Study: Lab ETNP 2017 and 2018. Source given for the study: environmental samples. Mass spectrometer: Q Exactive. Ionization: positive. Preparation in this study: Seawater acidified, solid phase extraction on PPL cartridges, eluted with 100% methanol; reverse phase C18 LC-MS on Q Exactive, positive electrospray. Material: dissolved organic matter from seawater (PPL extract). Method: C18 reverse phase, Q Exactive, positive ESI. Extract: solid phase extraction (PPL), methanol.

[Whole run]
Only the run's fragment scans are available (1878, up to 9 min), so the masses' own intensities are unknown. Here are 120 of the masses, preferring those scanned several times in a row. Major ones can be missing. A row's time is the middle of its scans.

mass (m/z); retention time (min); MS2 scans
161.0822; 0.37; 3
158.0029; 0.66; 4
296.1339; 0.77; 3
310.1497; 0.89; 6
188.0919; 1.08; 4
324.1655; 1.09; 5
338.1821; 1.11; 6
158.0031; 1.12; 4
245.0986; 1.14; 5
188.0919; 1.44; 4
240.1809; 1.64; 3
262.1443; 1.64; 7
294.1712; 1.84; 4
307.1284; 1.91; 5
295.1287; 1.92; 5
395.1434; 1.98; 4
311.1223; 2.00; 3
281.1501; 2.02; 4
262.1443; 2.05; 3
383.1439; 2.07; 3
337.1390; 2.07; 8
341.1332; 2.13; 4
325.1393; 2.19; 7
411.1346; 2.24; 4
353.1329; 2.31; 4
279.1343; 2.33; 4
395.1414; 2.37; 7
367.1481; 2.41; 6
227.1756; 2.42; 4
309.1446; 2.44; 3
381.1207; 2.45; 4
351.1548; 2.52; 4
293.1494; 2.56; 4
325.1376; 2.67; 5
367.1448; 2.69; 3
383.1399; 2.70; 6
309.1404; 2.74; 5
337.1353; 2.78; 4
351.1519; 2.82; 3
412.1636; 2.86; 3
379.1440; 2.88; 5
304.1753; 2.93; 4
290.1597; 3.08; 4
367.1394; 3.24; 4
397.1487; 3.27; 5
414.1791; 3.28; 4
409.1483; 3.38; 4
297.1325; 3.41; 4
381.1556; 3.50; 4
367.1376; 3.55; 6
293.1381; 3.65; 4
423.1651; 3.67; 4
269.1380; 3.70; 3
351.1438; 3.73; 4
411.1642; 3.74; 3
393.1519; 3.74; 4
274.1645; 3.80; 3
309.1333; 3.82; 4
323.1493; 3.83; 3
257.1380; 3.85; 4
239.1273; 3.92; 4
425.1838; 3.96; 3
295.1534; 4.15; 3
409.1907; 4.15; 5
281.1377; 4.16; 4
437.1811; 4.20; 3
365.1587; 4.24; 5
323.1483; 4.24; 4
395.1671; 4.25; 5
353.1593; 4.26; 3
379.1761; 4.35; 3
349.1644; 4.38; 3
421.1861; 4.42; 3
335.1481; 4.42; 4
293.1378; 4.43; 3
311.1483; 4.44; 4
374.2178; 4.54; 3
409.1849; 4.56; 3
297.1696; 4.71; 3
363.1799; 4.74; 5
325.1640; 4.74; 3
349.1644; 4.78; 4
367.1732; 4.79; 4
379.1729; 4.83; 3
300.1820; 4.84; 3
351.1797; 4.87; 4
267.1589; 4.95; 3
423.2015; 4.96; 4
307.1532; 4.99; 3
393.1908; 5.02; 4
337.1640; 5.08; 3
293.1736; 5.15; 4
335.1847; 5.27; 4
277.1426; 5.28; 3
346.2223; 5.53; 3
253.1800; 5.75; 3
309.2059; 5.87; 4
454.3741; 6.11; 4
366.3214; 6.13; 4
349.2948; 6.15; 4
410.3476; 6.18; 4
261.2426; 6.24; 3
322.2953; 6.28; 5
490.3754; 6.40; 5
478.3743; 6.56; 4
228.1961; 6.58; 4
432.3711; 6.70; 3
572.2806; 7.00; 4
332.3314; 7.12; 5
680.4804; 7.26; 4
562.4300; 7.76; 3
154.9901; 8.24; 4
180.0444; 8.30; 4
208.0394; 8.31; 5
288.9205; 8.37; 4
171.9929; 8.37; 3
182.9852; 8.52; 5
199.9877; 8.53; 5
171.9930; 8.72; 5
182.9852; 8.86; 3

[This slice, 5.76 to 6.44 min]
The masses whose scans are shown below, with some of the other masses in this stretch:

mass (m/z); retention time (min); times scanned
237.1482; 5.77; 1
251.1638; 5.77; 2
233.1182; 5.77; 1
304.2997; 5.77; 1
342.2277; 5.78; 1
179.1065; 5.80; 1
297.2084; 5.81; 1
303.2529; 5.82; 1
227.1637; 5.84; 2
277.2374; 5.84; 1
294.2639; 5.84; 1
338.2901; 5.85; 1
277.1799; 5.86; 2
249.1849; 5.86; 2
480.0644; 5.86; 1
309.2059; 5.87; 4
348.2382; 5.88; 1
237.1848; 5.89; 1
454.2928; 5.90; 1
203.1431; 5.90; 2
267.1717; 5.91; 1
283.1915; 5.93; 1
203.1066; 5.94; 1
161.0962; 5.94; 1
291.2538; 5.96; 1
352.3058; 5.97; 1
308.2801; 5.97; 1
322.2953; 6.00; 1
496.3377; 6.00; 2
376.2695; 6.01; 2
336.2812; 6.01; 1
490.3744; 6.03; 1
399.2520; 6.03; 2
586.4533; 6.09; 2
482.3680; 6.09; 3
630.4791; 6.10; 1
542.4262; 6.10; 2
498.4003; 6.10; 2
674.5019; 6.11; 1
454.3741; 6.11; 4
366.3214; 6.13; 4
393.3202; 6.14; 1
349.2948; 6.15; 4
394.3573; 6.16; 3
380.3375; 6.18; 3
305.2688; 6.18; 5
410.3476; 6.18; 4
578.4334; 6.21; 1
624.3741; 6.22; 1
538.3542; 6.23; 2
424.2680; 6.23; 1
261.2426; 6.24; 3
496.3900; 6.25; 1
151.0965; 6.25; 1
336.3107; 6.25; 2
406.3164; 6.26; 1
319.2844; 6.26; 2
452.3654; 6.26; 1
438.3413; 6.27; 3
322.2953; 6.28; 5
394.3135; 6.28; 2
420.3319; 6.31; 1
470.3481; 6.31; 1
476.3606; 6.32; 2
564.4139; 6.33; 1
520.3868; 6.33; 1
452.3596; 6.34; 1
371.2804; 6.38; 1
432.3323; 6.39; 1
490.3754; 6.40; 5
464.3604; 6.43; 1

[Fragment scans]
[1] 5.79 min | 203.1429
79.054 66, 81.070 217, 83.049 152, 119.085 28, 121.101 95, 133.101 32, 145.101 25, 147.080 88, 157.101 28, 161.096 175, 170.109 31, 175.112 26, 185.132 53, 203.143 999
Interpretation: The ion is C14H19O+.
Assigned peaks:
79.054 C6H7+
81.070 C6H9+
83.049 C5H7O+
119.085 C9H11+
133.101 C10H13+
145.101 C11H13+
147.080 C10H11O+
157.101 C12H13+
161.096 C11H13O+
170.109 C13H14+•
175.112 C12H15O+
185.132 C14H17+
203.143 C14H19O+ precursor

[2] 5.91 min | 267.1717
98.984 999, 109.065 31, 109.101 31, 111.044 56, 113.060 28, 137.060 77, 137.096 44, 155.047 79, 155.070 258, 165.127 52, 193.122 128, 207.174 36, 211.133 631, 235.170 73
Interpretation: [M+H]+ of C12H27O4P, probably Tributyl phosphate, CCCCOP(=O)(OCCCC)OCCCC.

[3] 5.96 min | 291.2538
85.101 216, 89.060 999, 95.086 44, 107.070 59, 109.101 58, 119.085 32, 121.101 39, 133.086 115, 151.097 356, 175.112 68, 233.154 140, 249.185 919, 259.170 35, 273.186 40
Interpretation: Ion formula probably C16H35O4+. A better scan would help confirm this.
Assigned peaks:
85.101 C6H13+
95.086 C7H11+
107.070 C4H11O3+
109.101 C8H13+
151.097 C6H15O4+
Possible structures for C16H34O4 [M+H]+ (probability):
0.17 2-[2-(2-decoxyethoxy)ethoxy]ethanol, CCCCCCCCCCOCCOCCOCCO
0.83 none of these

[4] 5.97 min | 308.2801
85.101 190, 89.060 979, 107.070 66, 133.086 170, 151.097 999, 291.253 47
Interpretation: [M+NH4]+ of C16H34O4; a weak lead is 2-[2-(2-decoxyethoxy)ethoxy]ethanol, CCCCCCCCCCOCCOCCOCCO or something close to it. Likely class: Organooxygen compounds.
Assigned peaks:
85.101 C6H13+
107.070 C4H11O3+
151.097 C6H15O4+
291.253 C16H35O4+

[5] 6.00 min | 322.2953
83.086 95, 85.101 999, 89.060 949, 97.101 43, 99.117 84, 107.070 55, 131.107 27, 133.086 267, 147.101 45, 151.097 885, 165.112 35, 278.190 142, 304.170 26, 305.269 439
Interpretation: [M+NH4]+ of C17H36O4; a weak lead is 2-[2-(2-undecoxyethoxy)ethoxy]ethanol, CCCCCCCCCCCOCCOCCOCCO or something close to it. Likely class: Organooxygen compounds.
Assigned peaks:
83.086 C6H11+
85.101 C6H13+
97.101 C7H13+
99.117 C7H15+
107.070 C4H11O3+
147.101 C7H15O3+
151.097 C6H15O4+
305.269 C17H37O4+

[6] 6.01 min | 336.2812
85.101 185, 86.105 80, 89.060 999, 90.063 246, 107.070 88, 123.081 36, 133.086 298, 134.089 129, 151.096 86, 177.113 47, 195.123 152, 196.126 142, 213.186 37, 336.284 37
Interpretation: Small ions: 133.086 C6H13O3+, 107.070 C4H11O3+, 89.060 C4H9O2+, 85.101 C6H13+. Often a marker: 133.086 (polyethylene glycol unit), 89.060 (polyethylene glycol unit); isomers are possible.

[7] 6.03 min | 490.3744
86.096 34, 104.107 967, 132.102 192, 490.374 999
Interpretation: [M+H]+ of C26H51NO7; probably LDGCC 16:0, CCCCCCCCCCCCCCCC(=O)OCC(O)COC(OCC[N+](C)(C)C)C(=O)[O-] or a near isomer.
Assigned peaks:
104.107 C5H14NO+
132.102 C6H14NO2+
490.374 C26H52NO7+ precursor

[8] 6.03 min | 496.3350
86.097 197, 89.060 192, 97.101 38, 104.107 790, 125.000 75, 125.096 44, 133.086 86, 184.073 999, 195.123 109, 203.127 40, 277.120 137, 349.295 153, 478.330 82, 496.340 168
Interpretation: Small ions: 133.086 C6H13O3+, 104.107 C5H14NO+, 89.060 C4H9O2+, 86.097 C5H12N+. Often a marker: 104.107 (choline), 89.060 (polyethylene glycol unit); isomers are possible.

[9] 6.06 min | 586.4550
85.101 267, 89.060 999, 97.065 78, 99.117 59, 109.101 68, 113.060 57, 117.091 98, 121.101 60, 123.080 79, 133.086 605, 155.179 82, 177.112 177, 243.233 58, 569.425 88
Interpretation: [M+NH4]+ of C29H60O10; a weak lead is CCCCCCCCCCCOCCOCCOCCOCCOCCOCCOCCOCCOCCO or something close to it. Likely class: Organooxygen compounds.
Assigned peaks:
85.101 C6H13+
89.060 C4H9O2+
97.065 C6H9O+
99.117 C7H15+
109.101 C8H13+
113.060 C6H9O2+
117.091 C6H13O2+
133.086 C6H13O3+
155.179 C11H23+
177.112 C8H17O4+
243.233 C15H31O2+
569.425 C29H61O10+

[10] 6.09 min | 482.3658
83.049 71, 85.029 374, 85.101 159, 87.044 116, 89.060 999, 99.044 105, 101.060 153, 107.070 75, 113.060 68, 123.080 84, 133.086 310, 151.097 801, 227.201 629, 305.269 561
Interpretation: Likely formula C24H48O8 ([M+NH4]+, ion C24H52NO8+).
Assigned peaks:
83.049 C5H7O+
85.029 C4H5O2+
85.101 C6H13+
87.044 C4H7O2+
89.060 C4H9O2+
99.044 C5H7O2+
101.060 C5H9O2+
107.070 C4H11O3+
113.060 C6H9O2+
133.086 C6H13O3+
151.097 C6H15O4+
227.201 C14H27O2+
305.269 C17H37O4+

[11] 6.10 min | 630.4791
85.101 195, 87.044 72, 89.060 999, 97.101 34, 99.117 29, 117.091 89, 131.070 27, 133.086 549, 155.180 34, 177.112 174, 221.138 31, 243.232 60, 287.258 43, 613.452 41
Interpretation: [M+NH4]+ of C31H64O11; a weak lead is CCCCCCCCCCCOCCOCCOCCOCCOCCOCCOCCOCCOCCOCCO or something close to it. Likely class: Organooxygen compounds.
Assigned peaks:
85.101 C6H13+
87.044 C4H7O2+
89.060 C4H9O2+
117.091 C6H13O2+
133.086 C6H13O3+
177.112 C8H17O4+
243.232 C15H31O2+
287.258 C17H35O3+
613.452 C31H65O11+

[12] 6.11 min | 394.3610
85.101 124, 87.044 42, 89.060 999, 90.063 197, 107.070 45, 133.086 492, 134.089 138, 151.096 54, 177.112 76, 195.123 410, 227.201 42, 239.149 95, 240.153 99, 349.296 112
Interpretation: Small ions: 133.086 C6H13O3+, 89.060 C4H9O2+, 85.101 C6H13+. Often a marker: 133.086 (polyethylene glycol unit), 89.060 (polyethylene glycol unit); isomers are possible.

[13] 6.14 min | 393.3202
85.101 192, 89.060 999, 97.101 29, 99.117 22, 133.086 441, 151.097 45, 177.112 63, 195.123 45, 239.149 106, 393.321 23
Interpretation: [M+H]+ of C21H44O6; a weak lead is 2-[2-[2-[2-(2-undecoxyethoxy)ethoxy]ethoxy]ethoxy]ethanol, CCCCCCCCCCCOCCOCCOCCOCCOCCO or something close to it. Likely class: Organooxygen compounds.
Assigned peaks:
85.101 C6H13+
151.097 C6H15O4+
195.123 C8H19O5+
239.149 C10H23O6+
393.321 C21H45O6+ precursor

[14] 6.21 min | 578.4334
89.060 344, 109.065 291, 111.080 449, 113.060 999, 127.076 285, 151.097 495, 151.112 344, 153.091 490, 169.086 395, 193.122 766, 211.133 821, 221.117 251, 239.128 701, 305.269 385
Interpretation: Small ions: 127.076 C7H11O2+, 113.060 C6H9O2+, 111.080 C7H11O+, 109.065 C7H9O+, 89.060 C4H9O2+. Often a marker: 89.060 (polyethylene glycol unit); isomers are possible.

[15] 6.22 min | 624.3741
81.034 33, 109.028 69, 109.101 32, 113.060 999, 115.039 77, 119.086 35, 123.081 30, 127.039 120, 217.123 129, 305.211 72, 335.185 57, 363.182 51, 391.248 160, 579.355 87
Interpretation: Ion formula probably C33H54NO10+.
Assigned peaks:
109.028 C6H5O2+
113.060 C6H9O2+
115.039 C5H7O3+
127.039 C6H7O3+
217.123 C14H17O2+
305.211 C19H29O3+
335.185 C19H27O5+
363.182 C20H27O6+
391.248 C23H35O5+
579.355 C32H51O9+

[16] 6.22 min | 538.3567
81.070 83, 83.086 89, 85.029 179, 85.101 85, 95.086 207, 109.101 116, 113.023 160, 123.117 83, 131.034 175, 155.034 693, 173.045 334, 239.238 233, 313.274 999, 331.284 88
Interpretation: Ranked ion formulas (unconfirmed): C30H52NO5S+ 0.42. Small ions: 123.117 C9H15+, 113.023 C5H5O3+, 109.101 C8H13+, 95.086 C7H11+, 85.101 C6H13+, 85.029 C4H5O2+, 83.086 C6H11+, 81.070 C6H9+.

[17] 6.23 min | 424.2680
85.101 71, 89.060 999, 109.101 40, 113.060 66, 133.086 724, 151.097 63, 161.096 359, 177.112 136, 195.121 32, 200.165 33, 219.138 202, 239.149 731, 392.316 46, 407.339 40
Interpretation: Likely formula C23H34O6 ([M+NH4]+, ion C23H38NO6+).
Assigned peaks:
85.101 C6H13+
109.101 C8H13+
113.060 C6H9O2+
151.097 C6H15O4+
161.096 C11H13O+
219.138 C14H19O2+
239.149 C10H23O6+

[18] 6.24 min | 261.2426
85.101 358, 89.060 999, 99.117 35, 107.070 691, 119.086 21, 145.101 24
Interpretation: [M+H]+ of C15H32O3; a weak lead is 2-(2-undecoxyethoxy)ethanol, CCCCCCCCCCCOCCOCCO or something close to it. Likely class: Organooxygen compounds.
Assigned peaks:
85.101 C6H13+
107.070 C4H11O3+
Possible structures for C15H32O3 [M+H]+ (probability):
0.42 2-(2-undecoxyethoxy)ethanol, CCCCCCCCCCCOCCOCCO
0.58 none of these

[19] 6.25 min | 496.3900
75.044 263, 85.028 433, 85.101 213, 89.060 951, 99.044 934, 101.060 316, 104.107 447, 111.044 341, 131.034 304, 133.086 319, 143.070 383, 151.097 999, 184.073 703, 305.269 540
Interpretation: Small ions: 143.070 C7H11O3+, 133.086 C6H13O3+, 111.044 C6H7O2+, 104.107 C5H14NO+, 101.060 C5H9O2+, 99.044 C5H7O2+, 89.060 C4H9O2+, 85.101 C6H13+, 85.028 C4H5O2+, 75.044 C3H7O2+. Often a marker: 133.086 (polyethylene glycol unit), 104.107 (choline), 89.060 (polyethylene glycol unit); isomers are possible.

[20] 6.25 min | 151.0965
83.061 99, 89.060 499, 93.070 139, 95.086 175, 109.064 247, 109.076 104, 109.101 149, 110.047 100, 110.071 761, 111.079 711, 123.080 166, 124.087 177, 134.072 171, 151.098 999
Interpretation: Ion formula probably C6H15O4+. This spectrum alone may not be enough to confirm it. Some main peaks are unassigned, so the spectrum may be mixed.

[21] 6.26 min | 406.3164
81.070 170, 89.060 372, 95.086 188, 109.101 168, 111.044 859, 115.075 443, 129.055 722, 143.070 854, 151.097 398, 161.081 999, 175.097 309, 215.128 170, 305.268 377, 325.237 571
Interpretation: Likely formula C21H40O6 ([M+NH4]+, ion C21H44NO6+).
Assigned peaks:
81.070 C6H9+
95.086 C7H11+
109.101 C8H13+
111.044 C6H7O2+
115.075 C6H11O2+
129.055 C6H9O3+
143.070 C7H11O3+
151.097 C6H15O4+
161.081 C7H13O4+
175.097 C8H15O4+
215.128 C11H19O4+
305.268 C17H37O4+
325.237 C19H33O4+

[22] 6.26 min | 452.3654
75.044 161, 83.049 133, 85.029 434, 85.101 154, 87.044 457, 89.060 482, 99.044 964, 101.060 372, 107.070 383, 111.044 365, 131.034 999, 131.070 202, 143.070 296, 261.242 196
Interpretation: Small ions: 143.070 C7H11O3+, 131.070 C6H11O3+, 111.044 C6H7O2+, 107.070 C4H11O3+, 101.060 C5H9O2+, 99.044 C5H7O2+, 89.060 C4H9O2+, 87.044 C4H7O2+, 85.101 C6H13+, 85.029 C4H5O2+, 83.049 C5H7O+, 75.044 C3H7O2+. Often a marker: 89.060 (polyethylene glycol unit); isomers are possible.

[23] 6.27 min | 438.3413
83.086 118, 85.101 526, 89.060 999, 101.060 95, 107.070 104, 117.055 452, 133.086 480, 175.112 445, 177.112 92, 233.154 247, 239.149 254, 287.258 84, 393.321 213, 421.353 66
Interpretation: Ion formula probably C22H48NO7+.
Assigned peaks:
83.086 C6H11+
85.101 C6H13+
89.060 C4H9O2+
101.060 C5H9O2+
107.070 C4H11O3+
117.055 C5H9O3+
133.086 C6H13O3+
175.112 C12H15O+
177.112 C8H17O4+
233.154 C15H21O2+
239.149 C10H23O6+
287.258 C17H35O3+
393.321 C21H45O6+

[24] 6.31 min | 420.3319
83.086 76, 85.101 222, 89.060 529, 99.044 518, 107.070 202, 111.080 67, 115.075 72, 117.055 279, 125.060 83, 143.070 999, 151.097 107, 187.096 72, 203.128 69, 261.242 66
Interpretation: Likely formula C22H42O6 ([M+NH4]+, ion C22H46NO6+).
Assigned peaks:
83.086 C6H11+
85.101 C6H13+
99.044 C5H7O2+
107.070 C4H11O3+
111.080 C7H11O+
115.075 C6H11O2+
117.055 C5H9O3+
125.060 C7H9O2+
143.070 C7H11O3+
151.097 C6H15O4+
187.096 C9H15O4+
203.128 C10H19O4+
261.242 C15H33O3+

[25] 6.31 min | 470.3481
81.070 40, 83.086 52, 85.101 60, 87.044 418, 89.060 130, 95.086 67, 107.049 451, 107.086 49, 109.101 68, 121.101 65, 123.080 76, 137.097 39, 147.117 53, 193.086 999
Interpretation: Likely formula C26H44O6 ([M+NH4]+, ion C26H48NO6+).
Assigned peaks:
81.070 C6H9+
83.086 C6H11+
85.101 C6H13+
87.044 C4H7O2+
95.086 C7H11+
107.049 C7H7O+
107.086 C8H11+
109.101 C8H13+
147.117 C11H15+
193.086 C11H13O3+
Possible structures for C26H44O6 [M+NH4]+ (probability):
0.22 CCCCCCCCCCCOCCOCCOCCOC(=O)CCc1ccc(O)cc1 (in silico)
0.78 none of these

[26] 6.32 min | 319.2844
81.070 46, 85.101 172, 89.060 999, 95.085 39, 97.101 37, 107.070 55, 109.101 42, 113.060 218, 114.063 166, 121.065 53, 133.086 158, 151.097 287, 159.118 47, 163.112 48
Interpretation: [M+H]+ of C18H38O4; probably Triethylene Glycol Monododecyl Ether, CCCCCCCCCCCCOCCOCCOCCO or a near isomer. Likely class: Organooxygen compounds.
Assigned peaks:
81.070 C6H9+
85.101 C6H13+
107.070 C4H11O3+
109.101 C8H13+
113.060 C6H9O2+
151.097 C6H15O4+

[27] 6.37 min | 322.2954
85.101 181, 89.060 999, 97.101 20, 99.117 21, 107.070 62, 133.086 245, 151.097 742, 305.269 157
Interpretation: [M+NH4]+ of C17H36O4; a weak lead is 2-[2-(2-undecoxyethoxy)ethoxy]ethanol, CCCCCCCCCCCOCCOCCOCCO or something close to it. Likely class: Organooxygen compounds.
Assigned peaks:
85.101 C6H13+
107.070 C4H11O3+
151.097 C6H15O4+
305.269 C17H37O4+

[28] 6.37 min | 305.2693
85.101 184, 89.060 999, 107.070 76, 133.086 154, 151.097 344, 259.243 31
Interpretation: [M+H]+ of C17H36O4; probably 2-[2-(2-undecoxyethoxy)ethoxy]ethanol, CCCCCCCCCCCOCCOCCOCCO or a near isomer. Likely class: Organooxygen compounds.
Assigned peaks:
85.101 C6H13+
107.070 C4H11O3+
151.097 C6H15O4+

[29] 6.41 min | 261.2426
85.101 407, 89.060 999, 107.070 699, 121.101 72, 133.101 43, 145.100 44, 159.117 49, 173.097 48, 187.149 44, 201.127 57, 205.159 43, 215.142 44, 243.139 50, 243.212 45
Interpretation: [M+H]+ of C15H32O3; a weak lead is 2-(2-undecoxyethoxy)ethanol, CCCCCCCCCCCOCCOCCO or something close to it. Likely class: Organooxygen compounds.
Assigned peaks:
85.101 C6H13+
107.070 C4H11O3+
Possible structures for C15H32O3 [M+H]+ (probability):
0.42 2-(2-undecoxyethoxy)ethanol, CCCCCCCCCCCOCCOCCO
0.58 none of these

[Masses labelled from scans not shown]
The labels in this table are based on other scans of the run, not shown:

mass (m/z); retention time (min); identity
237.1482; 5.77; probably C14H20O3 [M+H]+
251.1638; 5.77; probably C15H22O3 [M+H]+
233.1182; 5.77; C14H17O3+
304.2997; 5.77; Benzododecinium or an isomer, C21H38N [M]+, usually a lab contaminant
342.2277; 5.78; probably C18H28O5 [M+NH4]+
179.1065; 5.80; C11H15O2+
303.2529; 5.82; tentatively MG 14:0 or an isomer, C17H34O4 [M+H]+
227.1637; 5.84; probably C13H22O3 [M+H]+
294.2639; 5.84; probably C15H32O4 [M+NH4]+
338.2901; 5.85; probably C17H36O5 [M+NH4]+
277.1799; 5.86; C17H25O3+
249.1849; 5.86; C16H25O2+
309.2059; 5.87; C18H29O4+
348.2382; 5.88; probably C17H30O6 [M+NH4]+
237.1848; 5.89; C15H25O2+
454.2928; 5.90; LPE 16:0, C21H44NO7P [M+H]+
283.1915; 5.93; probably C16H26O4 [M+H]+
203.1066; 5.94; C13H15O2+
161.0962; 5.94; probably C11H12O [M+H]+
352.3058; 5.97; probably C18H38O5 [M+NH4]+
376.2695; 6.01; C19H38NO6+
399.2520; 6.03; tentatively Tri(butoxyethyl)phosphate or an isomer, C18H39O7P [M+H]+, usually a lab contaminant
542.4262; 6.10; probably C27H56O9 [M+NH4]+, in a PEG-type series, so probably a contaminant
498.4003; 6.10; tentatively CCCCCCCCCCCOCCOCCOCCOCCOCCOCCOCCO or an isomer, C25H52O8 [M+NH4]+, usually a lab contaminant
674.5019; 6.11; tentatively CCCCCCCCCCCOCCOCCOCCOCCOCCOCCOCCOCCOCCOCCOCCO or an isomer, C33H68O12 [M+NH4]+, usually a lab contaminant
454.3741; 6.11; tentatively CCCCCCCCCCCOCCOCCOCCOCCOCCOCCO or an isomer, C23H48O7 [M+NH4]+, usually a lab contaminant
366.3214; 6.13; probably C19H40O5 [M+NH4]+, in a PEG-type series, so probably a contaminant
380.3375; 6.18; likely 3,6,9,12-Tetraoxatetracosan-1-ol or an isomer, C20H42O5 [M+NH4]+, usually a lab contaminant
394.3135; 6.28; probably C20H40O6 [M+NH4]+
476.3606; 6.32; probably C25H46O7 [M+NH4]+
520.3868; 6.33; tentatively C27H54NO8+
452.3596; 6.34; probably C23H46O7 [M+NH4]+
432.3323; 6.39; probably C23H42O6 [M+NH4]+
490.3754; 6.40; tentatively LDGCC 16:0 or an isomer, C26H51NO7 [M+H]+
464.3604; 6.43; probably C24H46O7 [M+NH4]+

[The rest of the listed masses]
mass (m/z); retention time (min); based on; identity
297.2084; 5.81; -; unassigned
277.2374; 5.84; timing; probably [M+H]+ of the molecule that gives 294.2639 (C15H32O4)
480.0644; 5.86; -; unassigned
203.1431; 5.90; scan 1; C14H19O+
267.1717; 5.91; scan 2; likely Tributyl phosphate, C12H27O4P [M+H]+, usually a lab contaminant
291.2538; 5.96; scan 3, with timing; probably [M+H]+ of the molecule that gives 308.2801 (tentatively 2-[2-(2-decoxyethoxy)ethoxy]ethanol or an isomer), usually a lab contaminant
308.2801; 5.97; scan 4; tentatively 2-[2-(2-decoxyethoxy)ethoxy]ethanol or an isomer, C16H34O4 [M+NH4]+, usually a lab contaminant
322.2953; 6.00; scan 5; tentatively 2-[2-(2-undecoxyethoxy)ethoxy]ethanol or an isomer, C17H36O4 [M+NH4]+, usually a lab contaminant
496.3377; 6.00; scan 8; unassigned
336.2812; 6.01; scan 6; unassigned
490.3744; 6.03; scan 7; likely LDGCC 16:0 or an isomer, C26H51NO7 [M+H]+
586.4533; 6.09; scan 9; tentatively CCCCCCCCCCCOCCOCCOCCOCCOCCOCCOCCOCCOCCO or an isomer, C29H60O10 [M+NH4]+, usually a lab contaminant
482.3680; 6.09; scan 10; probably C24H48O8 [M+NH4]+
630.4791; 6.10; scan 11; tentatively CCCCCCCCCCCOCCOCCOCCOCCOCCOCCOCCOCCOCCOCCO or an isomer, C31H64O11 [M+NH4]+, usually a lab contaminant
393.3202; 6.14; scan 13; tentatively 2-[2-[2-[2-(2-undecoxyethoxy)ethoxy]ethoxy]ethoxy]ethanol or an isomer, C21H44O6 [M+H]+, usually a lab contaminant
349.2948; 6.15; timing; probably [M+H]+ of the molecule that gives 366.3214 (C19H40O5), in a PEG-type series, so probably a contaminant
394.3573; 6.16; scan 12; unassigned
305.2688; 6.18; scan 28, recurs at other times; likely 2-[2-(2-undecoxyethoxy)ethoxy]ethanol or an isomer, C17H36O4 [M+H]+, usually a lab contaminant (perhaps background, or a peak's tail)
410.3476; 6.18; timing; probably [M+NH4]+ of the molecule that gives 393.3202 (C21H44O6), usually a lab contaminant
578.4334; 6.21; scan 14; unassigned
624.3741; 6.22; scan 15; tentatively C33H54NO10+
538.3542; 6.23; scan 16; unassigned
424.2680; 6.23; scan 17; probably C23H34O6 [M+NH4]+
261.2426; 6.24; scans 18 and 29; tentatively 2-(2-undecoxyethoxy)ethanol or an isomer, C15H32O3 [M+H]+, usually a lab contaminant
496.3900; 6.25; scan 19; unassigned
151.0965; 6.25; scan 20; tentatively C6H15O4+ (the spectrum may be mixed)
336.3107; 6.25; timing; probably [M+NH4]+ of the molecule that gives 319.2844 (likely Triethylene Glycol Monododecyl Ether or an isomer), usually a lab contaminant
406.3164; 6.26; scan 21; probably C21H40O6 [M+NH4]+
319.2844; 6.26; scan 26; likely Triethylene Glycol Monododecyl Ether or an isomer, C18H38O4 [M+H]+, usually a lab contaminant
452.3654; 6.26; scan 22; unassigned
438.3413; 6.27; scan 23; tentatively C22H48NO7+
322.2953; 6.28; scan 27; tentatively 2-[2-(2-undecoxyethoxy)ethoxy]ethanol or an isomer, C17H36O4 [M+NH4]+, usually a lab contaminant
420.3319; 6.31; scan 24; probably C22H42O6 [M+NH4]+
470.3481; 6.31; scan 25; probably C26H44O6 [M+NH4]+
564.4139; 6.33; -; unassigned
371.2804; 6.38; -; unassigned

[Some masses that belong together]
- At 5.84 min, 2 masses probably come from one molecule, C15H32O4: 294.2639 [M+NH4]+ and 277.2374 [M+H]+.
- At 5.97 min, 2 masses probably come from one molecule, tentatively 2-[2-(2-decoxyethoxy)ethoxy]ethanol or an isomer (C16H34O4), usually a lab contaminant: 308.2801 [M+NH4]+ and 291.2538 [M+H]+.
- At 6.13 min, 2 masses probably come from one molecule, C19H40O5, in a PEG-type series, so probably a contaminant: 366.3214 [M+NH4]+ and 349.2948 [M+H]+.
- At 6.14 min, 2 masses probably come from one molecule, tentatively 2-[2-[2-[2-(2-undecoxyethoxy)ethoxy]ethoxy]ethoxy]ethanol or an isomer (C21H44O6), usually a lab contaminant: 393.3202 [M+H]+ and 410.3476 [M+NH4]+.
- At 6.26 min, 2 masses probably come from one molecule, likely Triethylene Glycol Monododecyl Ether or an isomer (C18H38O4), usually a lab contaminant: 319.2844 [M+H]+ and 336.3107 [M+NH4]+.